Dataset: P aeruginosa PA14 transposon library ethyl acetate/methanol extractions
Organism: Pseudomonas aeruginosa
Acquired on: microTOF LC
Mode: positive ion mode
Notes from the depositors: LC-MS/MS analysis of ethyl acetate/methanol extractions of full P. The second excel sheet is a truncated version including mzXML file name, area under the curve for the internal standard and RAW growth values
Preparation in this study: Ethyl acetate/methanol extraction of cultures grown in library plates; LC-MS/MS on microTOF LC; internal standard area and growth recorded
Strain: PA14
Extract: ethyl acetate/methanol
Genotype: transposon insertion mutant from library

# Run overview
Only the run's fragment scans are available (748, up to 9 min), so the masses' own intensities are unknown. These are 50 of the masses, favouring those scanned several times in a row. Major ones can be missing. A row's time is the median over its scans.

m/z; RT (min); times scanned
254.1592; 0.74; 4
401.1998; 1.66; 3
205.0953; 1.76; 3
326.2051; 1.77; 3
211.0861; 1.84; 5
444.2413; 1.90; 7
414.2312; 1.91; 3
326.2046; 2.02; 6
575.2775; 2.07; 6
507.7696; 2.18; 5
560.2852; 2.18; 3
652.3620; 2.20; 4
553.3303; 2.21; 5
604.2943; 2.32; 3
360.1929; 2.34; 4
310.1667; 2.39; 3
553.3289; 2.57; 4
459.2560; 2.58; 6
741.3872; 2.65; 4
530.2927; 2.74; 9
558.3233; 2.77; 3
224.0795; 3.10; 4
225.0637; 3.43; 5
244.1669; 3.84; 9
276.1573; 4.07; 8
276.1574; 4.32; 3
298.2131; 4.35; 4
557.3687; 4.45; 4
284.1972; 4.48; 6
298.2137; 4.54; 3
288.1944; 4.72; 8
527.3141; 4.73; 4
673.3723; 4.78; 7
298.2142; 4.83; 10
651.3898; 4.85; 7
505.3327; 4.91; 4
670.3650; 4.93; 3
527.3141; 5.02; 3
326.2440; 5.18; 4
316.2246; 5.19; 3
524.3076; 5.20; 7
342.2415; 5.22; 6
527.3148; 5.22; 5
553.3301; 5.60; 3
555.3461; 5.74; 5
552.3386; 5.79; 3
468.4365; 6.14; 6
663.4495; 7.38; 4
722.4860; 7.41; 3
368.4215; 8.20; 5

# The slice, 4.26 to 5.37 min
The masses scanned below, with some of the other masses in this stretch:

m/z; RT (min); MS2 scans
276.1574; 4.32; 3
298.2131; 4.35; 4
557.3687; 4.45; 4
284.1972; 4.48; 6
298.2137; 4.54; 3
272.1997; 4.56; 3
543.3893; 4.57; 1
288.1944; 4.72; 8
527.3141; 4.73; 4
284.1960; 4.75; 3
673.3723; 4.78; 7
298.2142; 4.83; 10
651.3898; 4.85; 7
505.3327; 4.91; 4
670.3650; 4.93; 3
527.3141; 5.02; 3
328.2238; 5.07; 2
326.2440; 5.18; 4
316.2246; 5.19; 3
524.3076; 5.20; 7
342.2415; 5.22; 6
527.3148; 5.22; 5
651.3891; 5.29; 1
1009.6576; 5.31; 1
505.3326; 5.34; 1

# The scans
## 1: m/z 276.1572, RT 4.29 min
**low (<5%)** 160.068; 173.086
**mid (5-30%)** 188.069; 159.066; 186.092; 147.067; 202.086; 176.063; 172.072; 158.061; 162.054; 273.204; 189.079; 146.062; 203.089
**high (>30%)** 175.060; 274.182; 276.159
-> Ion C16H22NO3+, likely [M+H]+ of C16H21NO3; structure open. Some main peaks are unassigned, so the spectrum may be mixed.

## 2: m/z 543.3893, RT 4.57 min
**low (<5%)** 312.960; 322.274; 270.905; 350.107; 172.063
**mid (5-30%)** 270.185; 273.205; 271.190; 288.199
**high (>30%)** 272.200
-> Tentative composition C36H51N2O2+. (p = 0.82)

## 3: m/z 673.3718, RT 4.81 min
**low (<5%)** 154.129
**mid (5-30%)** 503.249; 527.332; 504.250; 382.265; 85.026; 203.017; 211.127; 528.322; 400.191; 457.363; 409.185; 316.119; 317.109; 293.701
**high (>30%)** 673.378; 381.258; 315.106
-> Tentative composition C32H58NaO13+. (p = 0.56).
Ranked candidates for C32H58O13 [M+Na]+: Rha-Rha-C10-C10, CCCCCCCC(CC(=O)O)OC(=O)CC(CCCCCCC)OC1OC(C)C(O)C(O)C1OC1OC(C)C(O)C(O)C1O, p=0.39 | CCCCCCCC(CC(=O)O)OC(=O)CC(CCCCCCC)OC1OC(C)C(O)C(OC2OC(C)C(O)C(O)C2O)C1O, p=0.04 | none of these, p=0.57

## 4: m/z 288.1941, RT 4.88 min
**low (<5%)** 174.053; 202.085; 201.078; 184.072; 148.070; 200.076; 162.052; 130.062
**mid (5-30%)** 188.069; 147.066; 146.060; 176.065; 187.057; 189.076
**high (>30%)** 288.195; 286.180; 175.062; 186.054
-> Tentative composition C18H26NO2+.

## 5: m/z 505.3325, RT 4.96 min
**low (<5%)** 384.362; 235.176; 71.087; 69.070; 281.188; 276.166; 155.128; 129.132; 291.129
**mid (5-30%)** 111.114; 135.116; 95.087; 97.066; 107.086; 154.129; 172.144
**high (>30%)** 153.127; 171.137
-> Likely Rha-C10-C10, CCCCCCCC(CC(=O)O)OC(=O)CC(CCCCCCC)OC1OC(C)C(O)C(O)C1O or a close isomer (C26H48O9, [M+H]+). (p = 0.77)

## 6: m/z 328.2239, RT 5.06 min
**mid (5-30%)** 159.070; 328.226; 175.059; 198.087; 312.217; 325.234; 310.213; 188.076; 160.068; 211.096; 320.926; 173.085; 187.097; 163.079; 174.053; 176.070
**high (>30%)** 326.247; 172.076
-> Ion C21H30NO2+, likely [M+H]+ of C21H29NO2; structure open. Some main peaks are unassigned, so the spectrum may be mixed.

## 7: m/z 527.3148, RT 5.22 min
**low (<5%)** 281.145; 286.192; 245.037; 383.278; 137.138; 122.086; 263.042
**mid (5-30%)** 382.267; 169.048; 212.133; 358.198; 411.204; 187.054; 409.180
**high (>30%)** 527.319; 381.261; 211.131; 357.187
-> Likely Rha-C10-C10, CCCCCCCC(CC(=O)O)OC(=O)CC(CCCCCCC)OC1OC(C)C(O)C(O)C1O or a close isomer (C26H48O9, [M+Na]+). (p = 0.78) Likely class: Fatty Acyls.

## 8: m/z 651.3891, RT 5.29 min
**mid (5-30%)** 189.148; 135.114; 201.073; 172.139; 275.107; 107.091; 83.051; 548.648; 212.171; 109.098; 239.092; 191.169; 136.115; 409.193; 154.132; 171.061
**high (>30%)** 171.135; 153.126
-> Ion formula C32H59O13+; adduct and structure open. Some main peaks are unassigned, so the spectrum may be mixed.

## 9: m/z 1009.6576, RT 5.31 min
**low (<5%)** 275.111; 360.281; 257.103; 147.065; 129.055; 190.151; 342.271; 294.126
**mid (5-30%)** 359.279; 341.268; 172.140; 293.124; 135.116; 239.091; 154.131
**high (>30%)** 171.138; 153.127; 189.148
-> Tentative composition C52H97O18+. (p = 0.71)

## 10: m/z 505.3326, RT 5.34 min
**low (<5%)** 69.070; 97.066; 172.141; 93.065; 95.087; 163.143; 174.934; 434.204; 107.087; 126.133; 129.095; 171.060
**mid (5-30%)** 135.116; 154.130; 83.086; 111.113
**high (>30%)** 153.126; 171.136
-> Likely Rha-C10-C10, CCCCCCCC(CC(=O)O)OC(=O)CC(CCCCCCC)OC1OC(C)C(O)C(O)C1O or a close isomer (C26H48O9, [M+H]+). (p = 0.77)

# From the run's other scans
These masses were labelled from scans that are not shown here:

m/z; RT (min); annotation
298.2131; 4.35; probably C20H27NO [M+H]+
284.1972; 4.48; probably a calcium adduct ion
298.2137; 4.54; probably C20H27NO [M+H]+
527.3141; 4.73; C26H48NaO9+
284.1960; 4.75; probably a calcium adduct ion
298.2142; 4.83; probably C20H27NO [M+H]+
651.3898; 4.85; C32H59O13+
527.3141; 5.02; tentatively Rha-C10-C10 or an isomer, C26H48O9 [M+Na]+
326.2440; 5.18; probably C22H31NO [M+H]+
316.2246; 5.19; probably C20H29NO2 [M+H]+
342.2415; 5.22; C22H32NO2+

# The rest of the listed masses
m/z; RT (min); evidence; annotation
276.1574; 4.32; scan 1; probably C16H21NO3 [M+H]+ (the spectrum may be mixed)
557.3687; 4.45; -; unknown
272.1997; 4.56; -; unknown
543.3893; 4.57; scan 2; tentatively C36H51N2O2+
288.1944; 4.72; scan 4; tentatively C18H26NO2+
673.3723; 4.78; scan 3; tentatively C32H58NaO13+
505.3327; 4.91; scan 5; likely Rha-C10-C10 or an isomer, C26H48O9 [M+H]+
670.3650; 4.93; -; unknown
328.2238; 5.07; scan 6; probably C21H29NO2 [M+H]+ (the spectrum may be mixed)
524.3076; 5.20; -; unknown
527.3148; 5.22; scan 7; likely Rha-C10-C10 or an isomer, C26H48O9 [M+Na]+
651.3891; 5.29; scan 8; probably C32H59O13+ (the spectrum may be mixed)
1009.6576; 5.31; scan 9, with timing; probably [2M+H]+ of the molecule that gives 505.3326 (likely Rha-C10-C10 or an isomer)
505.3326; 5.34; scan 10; likely Rha-C10-C10 or an isomer, C26H48O9 [M+H]+

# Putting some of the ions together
- At 5.34 min, 2 masses probably come from one molecule, likely Rha-C10-C10 or an isomer (C26H48O9): 505.3326 [M+H]+ and 1009.6576 [2M+H]+.